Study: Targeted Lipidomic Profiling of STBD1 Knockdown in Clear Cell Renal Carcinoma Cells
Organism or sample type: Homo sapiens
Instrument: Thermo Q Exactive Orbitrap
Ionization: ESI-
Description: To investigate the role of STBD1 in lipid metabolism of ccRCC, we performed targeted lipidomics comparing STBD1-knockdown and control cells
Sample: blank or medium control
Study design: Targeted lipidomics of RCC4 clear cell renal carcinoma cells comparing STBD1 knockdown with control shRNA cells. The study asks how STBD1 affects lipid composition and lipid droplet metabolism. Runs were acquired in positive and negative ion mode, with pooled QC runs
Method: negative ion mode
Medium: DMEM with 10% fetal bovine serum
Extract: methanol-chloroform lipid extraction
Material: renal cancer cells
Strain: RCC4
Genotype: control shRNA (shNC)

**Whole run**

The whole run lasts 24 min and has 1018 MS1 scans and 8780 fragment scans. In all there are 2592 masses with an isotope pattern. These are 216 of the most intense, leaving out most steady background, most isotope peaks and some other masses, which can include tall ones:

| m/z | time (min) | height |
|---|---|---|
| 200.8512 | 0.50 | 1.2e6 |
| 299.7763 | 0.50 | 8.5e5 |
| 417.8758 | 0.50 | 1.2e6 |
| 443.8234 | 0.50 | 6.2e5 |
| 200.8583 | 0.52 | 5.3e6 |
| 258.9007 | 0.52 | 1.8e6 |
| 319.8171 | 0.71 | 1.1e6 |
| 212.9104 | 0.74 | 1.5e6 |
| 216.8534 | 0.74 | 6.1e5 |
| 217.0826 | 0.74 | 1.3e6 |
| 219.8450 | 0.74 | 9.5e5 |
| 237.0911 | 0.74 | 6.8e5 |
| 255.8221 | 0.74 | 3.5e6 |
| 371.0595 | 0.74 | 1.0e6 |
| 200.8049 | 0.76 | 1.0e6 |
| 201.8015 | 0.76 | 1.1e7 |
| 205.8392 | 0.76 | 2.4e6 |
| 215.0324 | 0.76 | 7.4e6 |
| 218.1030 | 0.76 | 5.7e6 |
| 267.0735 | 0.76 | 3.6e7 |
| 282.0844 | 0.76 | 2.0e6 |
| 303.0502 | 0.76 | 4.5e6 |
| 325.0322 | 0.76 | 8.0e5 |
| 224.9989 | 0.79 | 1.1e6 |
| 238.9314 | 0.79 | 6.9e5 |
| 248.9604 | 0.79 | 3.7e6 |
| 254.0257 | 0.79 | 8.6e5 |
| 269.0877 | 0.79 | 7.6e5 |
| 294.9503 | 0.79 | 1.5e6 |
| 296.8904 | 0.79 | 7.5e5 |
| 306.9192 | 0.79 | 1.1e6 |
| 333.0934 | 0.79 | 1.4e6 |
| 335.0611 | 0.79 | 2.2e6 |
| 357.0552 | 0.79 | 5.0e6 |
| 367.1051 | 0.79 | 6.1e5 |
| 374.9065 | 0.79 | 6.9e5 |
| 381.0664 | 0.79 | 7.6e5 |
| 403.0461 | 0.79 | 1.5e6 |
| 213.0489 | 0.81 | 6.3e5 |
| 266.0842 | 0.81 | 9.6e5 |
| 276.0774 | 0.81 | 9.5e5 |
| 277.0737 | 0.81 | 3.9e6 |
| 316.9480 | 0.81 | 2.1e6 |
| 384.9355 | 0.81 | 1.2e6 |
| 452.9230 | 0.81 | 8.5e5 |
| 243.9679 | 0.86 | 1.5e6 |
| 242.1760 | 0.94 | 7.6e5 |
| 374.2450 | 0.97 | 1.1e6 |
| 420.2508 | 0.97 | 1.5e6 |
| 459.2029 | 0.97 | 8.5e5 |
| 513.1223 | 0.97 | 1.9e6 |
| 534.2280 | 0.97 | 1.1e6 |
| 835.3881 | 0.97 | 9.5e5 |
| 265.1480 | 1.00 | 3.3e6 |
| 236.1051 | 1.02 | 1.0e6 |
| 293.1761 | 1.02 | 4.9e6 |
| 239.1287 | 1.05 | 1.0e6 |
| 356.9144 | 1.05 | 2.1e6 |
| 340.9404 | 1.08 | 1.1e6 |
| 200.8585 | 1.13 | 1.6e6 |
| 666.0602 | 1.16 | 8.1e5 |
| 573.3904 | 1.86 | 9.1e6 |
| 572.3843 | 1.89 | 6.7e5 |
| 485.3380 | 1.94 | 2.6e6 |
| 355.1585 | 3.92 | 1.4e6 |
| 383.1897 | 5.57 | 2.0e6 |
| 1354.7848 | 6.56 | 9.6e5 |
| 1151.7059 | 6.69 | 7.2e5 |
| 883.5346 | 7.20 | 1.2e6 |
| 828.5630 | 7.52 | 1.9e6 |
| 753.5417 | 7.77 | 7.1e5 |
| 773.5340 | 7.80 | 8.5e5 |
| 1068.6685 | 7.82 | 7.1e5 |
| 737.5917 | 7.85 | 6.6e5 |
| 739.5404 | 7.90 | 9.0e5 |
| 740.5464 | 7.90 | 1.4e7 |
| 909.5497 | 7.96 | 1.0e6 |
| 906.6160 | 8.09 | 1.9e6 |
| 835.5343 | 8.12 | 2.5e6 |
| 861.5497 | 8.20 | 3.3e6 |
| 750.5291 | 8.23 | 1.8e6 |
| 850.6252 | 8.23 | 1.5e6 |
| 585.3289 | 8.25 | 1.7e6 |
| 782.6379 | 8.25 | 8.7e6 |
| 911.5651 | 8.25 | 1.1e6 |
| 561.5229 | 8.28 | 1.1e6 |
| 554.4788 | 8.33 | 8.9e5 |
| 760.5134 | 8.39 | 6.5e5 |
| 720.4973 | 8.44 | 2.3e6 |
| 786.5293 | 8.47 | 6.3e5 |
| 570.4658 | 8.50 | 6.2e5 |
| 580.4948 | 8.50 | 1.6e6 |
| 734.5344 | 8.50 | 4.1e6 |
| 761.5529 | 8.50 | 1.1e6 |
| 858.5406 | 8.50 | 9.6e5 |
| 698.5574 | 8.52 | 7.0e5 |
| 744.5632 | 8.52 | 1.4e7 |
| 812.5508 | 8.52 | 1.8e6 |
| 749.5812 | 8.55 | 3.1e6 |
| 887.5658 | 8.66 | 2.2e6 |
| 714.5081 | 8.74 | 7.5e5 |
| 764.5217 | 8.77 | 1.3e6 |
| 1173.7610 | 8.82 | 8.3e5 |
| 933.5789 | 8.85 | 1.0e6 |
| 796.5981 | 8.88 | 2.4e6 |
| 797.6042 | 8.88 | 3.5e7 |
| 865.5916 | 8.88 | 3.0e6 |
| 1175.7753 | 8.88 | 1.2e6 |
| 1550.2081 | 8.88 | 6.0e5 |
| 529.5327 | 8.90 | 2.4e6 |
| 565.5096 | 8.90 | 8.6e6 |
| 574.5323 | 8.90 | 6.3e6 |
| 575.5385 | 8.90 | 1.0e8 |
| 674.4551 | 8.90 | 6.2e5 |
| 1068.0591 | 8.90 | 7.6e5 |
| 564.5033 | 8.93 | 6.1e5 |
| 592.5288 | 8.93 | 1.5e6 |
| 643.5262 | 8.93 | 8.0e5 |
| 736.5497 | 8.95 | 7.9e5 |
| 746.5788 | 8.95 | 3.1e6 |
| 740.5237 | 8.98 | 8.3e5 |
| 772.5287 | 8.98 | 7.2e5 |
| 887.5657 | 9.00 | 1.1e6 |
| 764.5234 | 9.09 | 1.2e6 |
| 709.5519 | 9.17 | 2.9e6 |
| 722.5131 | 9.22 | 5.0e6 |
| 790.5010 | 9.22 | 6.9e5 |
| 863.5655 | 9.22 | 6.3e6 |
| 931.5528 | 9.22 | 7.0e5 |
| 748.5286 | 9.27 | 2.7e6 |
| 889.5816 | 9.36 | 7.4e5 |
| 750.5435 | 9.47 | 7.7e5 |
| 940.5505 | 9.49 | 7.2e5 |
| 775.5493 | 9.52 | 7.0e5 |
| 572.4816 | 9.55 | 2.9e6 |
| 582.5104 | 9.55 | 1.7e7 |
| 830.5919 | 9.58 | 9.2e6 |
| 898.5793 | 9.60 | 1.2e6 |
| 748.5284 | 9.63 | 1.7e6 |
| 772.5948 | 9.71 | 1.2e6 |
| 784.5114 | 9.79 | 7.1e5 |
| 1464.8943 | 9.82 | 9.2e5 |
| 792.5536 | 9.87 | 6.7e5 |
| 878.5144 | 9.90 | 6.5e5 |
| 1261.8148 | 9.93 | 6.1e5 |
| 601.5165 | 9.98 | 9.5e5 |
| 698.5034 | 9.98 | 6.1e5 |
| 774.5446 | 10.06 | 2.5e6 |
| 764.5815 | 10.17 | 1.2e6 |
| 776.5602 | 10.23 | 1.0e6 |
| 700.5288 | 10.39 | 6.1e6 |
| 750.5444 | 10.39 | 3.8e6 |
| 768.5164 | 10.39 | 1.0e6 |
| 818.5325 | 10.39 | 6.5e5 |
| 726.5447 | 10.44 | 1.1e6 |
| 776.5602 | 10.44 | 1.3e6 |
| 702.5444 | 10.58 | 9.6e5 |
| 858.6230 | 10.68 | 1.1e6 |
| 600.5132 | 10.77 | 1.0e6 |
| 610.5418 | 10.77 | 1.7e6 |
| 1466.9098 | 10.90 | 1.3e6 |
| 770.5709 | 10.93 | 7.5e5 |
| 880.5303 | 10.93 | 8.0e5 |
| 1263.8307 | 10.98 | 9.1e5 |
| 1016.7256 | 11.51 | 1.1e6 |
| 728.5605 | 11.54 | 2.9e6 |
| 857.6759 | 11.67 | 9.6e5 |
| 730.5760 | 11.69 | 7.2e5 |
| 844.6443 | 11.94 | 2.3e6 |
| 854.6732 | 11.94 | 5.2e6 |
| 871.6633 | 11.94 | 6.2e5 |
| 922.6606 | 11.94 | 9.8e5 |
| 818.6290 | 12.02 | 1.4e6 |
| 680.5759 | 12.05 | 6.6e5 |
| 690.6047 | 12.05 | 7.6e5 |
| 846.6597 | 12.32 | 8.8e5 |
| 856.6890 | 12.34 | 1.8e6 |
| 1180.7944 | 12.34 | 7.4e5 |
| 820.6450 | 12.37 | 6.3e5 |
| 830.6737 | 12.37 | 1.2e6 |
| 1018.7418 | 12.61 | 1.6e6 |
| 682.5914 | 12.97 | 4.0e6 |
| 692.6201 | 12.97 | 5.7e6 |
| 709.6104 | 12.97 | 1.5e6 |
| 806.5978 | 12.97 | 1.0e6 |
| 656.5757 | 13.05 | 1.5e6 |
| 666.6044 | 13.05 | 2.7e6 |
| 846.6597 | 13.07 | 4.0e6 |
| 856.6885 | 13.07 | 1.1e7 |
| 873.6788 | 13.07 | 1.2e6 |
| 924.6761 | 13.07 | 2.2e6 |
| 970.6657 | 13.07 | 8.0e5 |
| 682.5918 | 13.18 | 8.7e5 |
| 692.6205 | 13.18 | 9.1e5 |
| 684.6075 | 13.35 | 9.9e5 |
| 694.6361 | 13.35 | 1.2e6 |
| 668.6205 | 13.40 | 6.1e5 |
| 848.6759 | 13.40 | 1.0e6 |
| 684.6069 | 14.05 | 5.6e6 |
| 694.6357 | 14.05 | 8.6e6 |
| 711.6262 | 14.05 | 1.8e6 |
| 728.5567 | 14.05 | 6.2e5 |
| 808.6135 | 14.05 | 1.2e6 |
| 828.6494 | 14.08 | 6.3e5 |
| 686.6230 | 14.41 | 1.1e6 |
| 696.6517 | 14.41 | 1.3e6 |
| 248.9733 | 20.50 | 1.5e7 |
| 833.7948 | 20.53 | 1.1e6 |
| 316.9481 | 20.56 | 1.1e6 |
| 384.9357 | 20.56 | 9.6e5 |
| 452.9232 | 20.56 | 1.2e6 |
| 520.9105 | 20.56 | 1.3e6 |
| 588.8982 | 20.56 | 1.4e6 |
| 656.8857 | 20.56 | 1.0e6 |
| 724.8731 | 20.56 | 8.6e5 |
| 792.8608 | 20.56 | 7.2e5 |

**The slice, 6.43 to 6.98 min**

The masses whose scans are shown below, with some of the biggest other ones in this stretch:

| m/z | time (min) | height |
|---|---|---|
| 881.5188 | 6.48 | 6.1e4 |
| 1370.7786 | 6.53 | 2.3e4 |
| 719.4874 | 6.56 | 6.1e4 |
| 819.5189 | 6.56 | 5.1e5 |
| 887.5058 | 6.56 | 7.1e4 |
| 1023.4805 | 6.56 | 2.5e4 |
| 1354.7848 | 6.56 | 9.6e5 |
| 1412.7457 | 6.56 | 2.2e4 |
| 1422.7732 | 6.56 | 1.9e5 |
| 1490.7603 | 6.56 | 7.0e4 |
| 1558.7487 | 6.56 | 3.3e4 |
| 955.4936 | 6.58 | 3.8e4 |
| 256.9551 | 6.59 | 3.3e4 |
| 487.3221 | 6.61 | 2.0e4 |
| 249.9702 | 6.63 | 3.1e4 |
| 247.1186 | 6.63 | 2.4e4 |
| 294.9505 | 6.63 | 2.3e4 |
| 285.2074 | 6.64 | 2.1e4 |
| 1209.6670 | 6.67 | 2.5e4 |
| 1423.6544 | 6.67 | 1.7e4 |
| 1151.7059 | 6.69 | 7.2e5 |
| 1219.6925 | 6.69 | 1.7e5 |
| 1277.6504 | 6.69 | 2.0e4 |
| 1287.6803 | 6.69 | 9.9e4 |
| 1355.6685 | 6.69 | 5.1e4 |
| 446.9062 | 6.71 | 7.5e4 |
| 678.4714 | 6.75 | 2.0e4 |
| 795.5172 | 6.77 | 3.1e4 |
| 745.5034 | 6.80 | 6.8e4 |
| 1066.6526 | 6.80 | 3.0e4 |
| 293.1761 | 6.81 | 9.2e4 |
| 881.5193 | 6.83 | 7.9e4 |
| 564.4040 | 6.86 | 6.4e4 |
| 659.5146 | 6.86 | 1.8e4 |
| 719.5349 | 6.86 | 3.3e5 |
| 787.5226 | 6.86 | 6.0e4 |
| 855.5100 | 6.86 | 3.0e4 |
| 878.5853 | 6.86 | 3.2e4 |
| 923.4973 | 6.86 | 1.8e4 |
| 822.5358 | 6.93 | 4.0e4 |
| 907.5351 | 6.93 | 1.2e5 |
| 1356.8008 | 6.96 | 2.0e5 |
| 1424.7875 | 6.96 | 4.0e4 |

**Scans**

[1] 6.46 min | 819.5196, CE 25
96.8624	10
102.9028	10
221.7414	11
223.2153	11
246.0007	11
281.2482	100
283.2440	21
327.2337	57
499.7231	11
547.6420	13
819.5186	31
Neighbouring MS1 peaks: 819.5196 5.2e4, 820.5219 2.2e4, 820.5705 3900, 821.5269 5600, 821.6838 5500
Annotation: Fragment formulas: 327.2337 C22H31O2-, 283.2440 C21H31-, 281.2482 C18H33O2-. C46H76O10P-; most likely C46H77O10P as [M-H]-. No structure assigned. Likely class: Glycerophospholipids.

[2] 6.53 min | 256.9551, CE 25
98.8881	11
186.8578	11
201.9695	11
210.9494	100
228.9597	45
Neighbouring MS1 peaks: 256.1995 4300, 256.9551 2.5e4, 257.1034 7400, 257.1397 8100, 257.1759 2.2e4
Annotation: Reads as inorganic or metal-containing ion. The spectrum may be mixed.

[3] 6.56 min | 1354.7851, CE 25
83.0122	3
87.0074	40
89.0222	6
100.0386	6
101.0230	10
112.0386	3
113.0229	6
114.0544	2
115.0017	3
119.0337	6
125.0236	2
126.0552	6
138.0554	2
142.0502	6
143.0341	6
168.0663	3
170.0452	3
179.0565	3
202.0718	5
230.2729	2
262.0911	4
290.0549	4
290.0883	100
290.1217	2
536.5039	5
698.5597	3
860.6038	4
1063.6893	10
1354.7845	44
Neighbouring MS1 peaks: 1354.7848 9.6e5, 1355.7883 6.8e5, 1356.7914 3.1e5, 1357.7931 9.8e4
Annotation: Tentatively CCCCCCCCCCCCCC=CC(O)C(COC1OC(CO)C(OC2OC(CO)C(OC3OC(COC4(C(=O)O)CC(O)C(NC(C)=O)C(C(O)C(O)CO)O4)C(O)C(O)C3NC(C)=O)C(O)C2O)C(O)C1O)NC(=O)CCCCCCCCCCCCCCC or a related isomer (C65H117N3O26, [M-H]-). Likely class: Sphingolipids.

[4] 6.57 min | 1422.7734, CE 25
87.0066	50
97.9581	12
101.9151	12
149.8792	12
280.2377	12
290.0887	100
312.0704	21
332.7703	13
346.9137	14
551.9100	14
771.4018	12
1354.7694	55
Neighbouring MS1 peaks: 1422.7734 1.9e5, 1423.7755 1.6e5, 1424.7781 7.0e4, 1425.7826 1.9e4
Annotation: Appears at about the same time as scan 3, and together they fit one molecule, C65H117N3O26, as [M-H]- there and [M-H+HCOONa]- here. Tentatively CCCCCCCCCCCCCC=CC(O)C(COC1OC(CO)C(OC2OC(CO)C(OC3OC(COC4(C(=O)O)CC(O)C(NC(C)=O)C(C(O)C(O)CO)O4)C(O)C(O)C3NC(C)=O)C(O)C2O)C(O)C1O)NC(=O)CCCCCCCCCCCCCCC or a related isomer (C65H117N3O26, [M-H+HCOONa]-). Likely class: Sphingolipids. This ion alone may not settle the call.

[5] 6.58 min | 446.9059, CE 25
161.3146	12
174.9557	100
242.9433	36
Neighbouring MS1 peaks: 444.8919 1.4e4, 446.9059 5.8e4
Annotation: Reads as inorganic or metal-containing ion. A better scan would help confirm this.

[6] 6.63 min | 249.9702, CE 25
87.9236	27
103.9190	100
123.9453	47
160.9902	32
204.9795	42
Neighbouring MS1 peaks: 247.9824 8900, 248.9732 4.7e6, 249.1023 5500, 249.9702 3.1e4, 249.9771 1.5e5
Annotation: Reads as inorganic or metal-containing ion. The spectrum may be mixed.

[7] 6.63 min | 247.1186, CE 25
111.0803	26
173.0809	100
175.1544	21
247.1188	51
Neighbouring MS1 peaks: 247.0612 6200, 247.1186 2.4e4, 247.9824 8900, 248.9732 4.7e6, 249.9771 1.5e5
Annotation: Ion formula probably C11H19O6-.

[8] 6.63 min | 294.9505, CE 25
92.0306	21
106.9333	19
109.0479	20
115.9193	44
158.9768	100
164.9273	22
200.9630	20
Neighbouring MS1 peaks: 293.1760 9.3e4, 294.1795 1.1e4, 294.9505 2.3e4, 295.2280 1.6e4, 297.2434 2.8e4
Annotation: Reads as inorganic or metal-containing ion.

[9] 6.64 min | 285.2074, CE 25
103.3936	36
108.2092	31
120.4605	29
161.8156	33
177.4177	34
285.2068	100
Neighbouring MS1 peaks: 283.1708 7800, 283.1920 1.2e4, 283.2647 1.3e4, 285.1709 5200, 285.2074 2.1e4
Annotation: Ion formula probably C16H29O4-. A better scan would help confirm this. Much of the strong signal is not assigned to this ion.

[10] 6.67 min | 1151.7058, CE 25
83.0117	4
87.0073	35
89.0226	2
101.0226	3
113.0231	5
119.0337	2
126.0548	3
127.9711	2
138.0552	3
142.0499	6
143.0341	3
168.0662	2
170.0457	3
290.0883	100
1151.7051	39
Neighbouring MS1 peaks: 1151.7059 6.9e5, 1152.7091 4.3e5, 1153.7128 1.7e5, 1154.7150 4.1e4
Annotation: C57H103N2O21-; most likely C57H104N2O21 as [M-H]-. No structure assigned. Likely class: Sphingolipids.

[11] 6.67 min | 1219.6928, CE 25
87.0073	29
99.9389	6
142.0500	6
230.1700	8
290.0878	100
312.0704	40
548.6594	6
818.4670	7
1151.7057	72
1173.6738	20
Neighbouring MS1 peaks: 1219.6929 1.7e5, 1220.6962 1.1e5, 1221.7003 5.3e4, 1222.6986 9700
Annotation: Comes out with scan 10, and together they fit one molecule, C57H104N2O21, as [M-H]- there and [M-H+HCOONa]- here. Tentatively GM3 d18:0/16:1, CCCCCCC=CCCCCCCCC(=O)NC(COC1OC(CO)C(OC2OC(CO)C(O)C(OC3(C(=O)O)CC(O)C(NC(C)=O)C(C(O)C(O)CO)O3)C2O)C(O)C1O)C(O)CCCCCCCCCCCCCCC or a related isomer (C57H104N2O21, [M-H+HCOONa]-). Likely class: Sphingolipids. This ion alone may not settle the call.

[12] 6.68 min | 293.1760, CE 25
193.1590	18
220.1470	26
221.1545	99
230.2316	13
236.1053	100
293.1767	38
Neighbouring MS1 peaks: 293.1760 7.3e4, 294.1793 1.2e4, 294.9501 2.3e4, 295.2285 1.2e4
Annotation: C17H25O4-; most likely C17H26O4 as [M-H]-. No structure assigned.
Candidates for C17H26O4 [M-H]-, with the chance of each: 5% CC(C)(C)C1=CC(O)(CCC(=O)O)C=C(C(C)(C)C)C1=O; 4% CCOC(=O)C1=CC(O)(C(C)(C)C)C(=O)C(C(C)(C)C)=C1; 4% CCOC(=O)c1cc(O)c(C(C)(C)C)c(C(C)(C)C)c1O (in silico); 87% not listed

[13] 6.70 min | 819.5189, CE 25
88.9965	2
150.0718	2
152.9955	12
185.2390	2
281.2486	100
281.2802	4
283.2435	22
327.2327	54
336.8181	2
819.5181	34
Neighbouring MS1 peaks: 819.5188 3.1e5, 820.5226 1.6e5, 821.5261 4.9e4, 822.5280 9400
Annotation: Assigned ions: 327.2327 C22H31O2-, 281.2486 C18H33O2-. Fragments are those of a phosphatidylglycerol (or its isomer BMP). Mass fits PG 18:1_22:6, C46H77O10P, as [M-H]-. Double-bond positions are not determined.

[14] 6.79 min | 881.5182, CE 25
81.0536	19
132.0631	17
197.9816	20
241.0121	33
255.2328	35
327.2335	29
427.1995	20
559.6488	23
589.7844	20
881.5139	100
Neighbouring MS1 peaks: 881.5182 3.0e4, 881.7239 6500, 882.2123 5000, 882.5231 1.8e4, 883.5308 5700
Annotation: PI 16:0_22:6, C47H79O13P, [M-H]-; phosphatidylinositol by its class-specific fragments.

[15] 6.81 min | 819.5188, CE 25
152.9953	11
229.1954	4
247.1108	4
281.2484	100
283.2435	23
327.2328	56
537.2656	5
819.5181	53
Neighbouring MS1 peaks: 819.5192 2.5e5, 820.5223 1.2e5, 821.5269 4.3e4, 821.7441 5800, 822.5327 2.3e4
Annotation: Level 3: PG 18:1_22:6 | C46H77O10P | [M-H]-.

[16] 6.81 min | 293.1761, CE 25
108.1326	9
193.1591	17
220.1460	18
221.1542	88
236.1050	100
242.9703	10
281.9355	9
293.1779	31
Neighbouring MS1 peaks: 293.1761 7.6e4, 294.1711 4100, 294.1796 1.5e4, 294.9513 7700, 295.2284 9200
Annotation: Assigned ions: 221.1542 C14H21O2-, 193.1591 C13H21O-. C17H25O4-; most likely C17H26O4 as [M-H]-. No structure assigned.
Candidates for C17H26O4 [M-H]-, with the chance of each: 36% CC(C)(C)C1=CC(O)(CCC(=O)O)C=C(C(C)(C)C)C1=O; 4% CCOC(=O)C1=CC(O)(C(C)(C)C)C(=O)C(C(C)(C)C)=C1; 4% (3,5-ditert-butyl-4-hydroxyphenyl) 3-hydroxypropanoate, CC(C)(C)c1cc(OC(=O)CCO)cc(C(C)(C)C)c1O; 56% not listed

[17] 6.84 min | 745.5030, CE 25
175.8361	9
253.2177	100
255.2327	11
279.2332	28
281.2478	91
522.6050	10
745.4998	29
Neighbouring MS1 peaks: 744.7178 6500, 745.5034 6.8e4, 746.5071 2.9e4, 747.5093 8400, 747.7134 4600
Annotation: C40H74O10P-; most likely C40H75O10P as [M-H]-. No structure assigned. Likely class: Glycerophospholipids.

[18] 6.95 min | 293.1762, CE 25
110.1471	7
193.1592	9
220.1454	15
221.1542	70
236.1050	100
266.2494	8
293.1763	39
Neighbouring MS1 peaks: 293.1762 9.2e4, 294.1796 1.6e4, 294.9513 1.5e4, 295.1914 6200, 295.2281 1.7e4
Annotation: Assigned product ions: 221.1542 C14H21O2-, 193.1592 C13H21O-. C17H25O4-; most likely C17H26O4 as [M-H]-. No structure assigned.
Candidates for C17H26O4 [M-H]-, with the chance of each: 36% CC(C)(C)C1=CC(O)(CCC(=O)O)C=C(C(C)(C)C)C1=O; 4% CCOC(=O)C1=CC(O)(C(C)(C)C)C(=O)C(C(C)(C)C)=C1; 4% (3,5-ditert-butyl-4-hydroxyphenyl) 3-hydroxypropanoate, CC(C)(C)c1cc(OC(=O)CCO)cc(C(C)(C)C)c1O; 56% not listed

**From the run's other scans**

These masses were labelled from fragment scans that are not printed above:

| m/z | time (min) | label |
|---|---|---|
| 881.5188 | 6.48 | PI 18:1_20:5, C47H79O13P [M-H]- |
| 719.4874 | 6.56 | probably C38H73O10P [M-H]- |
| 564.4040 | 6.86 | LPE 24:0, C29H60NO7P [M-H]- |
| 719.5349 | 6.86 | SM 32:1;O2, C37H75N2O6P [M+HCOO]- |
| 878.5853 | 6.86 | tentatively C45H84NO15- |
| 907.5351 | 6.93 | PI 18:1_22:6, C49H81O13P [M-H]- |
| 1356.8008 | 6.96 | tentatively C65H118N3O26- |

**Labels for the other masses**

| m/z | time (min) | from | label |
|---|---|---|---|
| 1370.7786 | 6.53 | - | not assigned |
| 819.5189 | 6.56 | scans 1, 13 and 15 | PG 18:1_22:6 or its isomer BMP, C46H77O10P [M-H]- |
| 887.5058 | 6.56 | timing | probably [M-H+HCOONa]- of the molecule that gives 819.5189 (PG 18:1_22:6 or its isomer BMP) |
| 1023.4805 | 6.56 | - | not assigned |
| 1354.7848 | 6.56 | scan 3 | tentatively CCCCCCCCCCCCCC=CC(O)C(COC1OC(CO)C(OC2OC(CO)C(OC3OC(COC4(C(=O)O)CC(O)C(NC(C)=O)C(C(O)C(O)CO)O4)C(O)C(O)C3NC(C)=O)C(O)C2O)C(O)C1O)NC(=O)CCCCCCCCCCCCCCC or an isomer, C65H117N3O26 [M-H]- |
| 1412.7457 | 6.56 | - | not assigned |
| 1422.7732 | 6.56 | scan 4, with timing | probably [M-H+HCOONa]- of the molecule that gives 1354.7848 (C65H117N3O26) |
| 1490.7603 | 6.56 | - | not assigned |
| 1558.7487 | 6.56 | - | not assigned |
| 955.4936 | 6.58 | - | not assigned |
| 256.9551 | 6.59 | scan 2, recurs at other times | probably an inorganic or metal-containing ion (perhaps background, or a peak's tail) |
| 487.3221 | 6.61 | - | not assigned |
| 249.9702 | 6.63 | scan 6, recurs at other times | probably an inorganic or metal-containing ion (perhaps background, or a peak's tail) |
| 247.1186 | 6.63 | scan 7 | tentatively C11H19O6- |
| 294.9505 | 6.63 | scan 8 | probably an inorganic or metal-containing ion |
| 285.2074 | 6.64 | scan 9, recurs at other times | tentatively C16H29O4- (the spectrum may be mixed) (perhaps background, or a peak's tail) |
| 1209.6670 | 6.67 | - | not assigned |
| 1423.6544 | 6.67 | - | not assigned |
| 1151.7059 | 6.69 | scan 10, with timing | probably [M-H]- of the molecule that gives 1219.6925 (tentatively GM3 d18:0/16:1 or an isomer) |
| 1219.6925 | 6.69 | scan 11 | tentatively GM3 d18:0/16:1 or an isomer, C57H104N2O21 [M-H+HCOONa]- |
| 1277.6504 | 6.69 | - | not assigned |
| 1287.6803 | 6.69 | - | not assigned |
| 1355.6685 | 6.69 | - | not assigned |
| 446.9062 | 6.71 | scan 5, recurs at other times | probably an inorganic or metal-containing ion (perhaps background, or a peak's tail) |
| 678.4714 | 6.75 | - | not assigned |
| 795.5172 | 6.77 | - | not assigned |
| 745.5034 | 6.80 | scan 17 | probably C40H75O10P [M-H]- |
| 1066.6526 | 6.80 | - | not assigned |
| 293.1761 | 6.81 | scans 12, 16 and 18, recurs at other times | probably C17H26O4 [M-H]- (perhaps background, or a peak's tail) |
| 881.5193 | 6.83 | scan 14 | PI 16:0_22:6, C47H79O13P [M-H]- |
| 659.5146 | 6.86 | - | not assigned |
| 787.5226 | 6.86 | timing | probably [M+HCOO+HCOONa]- of the molecule that gives 719.5349 (SM 32:1;O2) |
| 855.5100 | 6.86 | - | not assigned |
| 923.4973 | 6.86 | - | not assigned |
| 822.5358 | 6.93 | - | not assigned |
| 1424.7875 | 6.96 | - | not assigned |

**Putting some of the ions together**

- At 6.56 min, 2 masses probably come from one molecule, PG 18:1_22:6 or its isomer BMP (C46H77O10P): 819.5189 [M-H]- and 887.5058 [M-H+HCOONa]-.
- At 6.56 min, 2 masses probably come from one molecule, tentatively CCCCCCCCCCCCCC=CC(O)C(COC1OC(CO)C(OC2OC(CO)C(OC3OC(COC4(C(=O)O)CC(O)C(NC(C)=O)C(C(O)C(O)CO)O4)C(O)C(O)C3NC(C)=O)C(O)C2O)C(O)C1O)NC(=O)CCCCCCCCCCCCCCC or an isomer (C65H117N3O26): 1354.7848 [M-H]- and 1422.7732 [M-H+HCOONa]-.
- At 6.69 min, 2 masses probably come from one molecule, tentatively GM3 d18:0/16:1 or an isomer (C57H104N2O21): 1219.6925 [M-H+HCOONa]- and 1151.7059 [M-H]-.
- At 6.86 min, 2 masses probably come from one molecule, SM 32:1;O2 (C37H75N2O6P): 719.5349 [M+HCOO]- and 787.5226 [M+HCOO+HCOONa]-.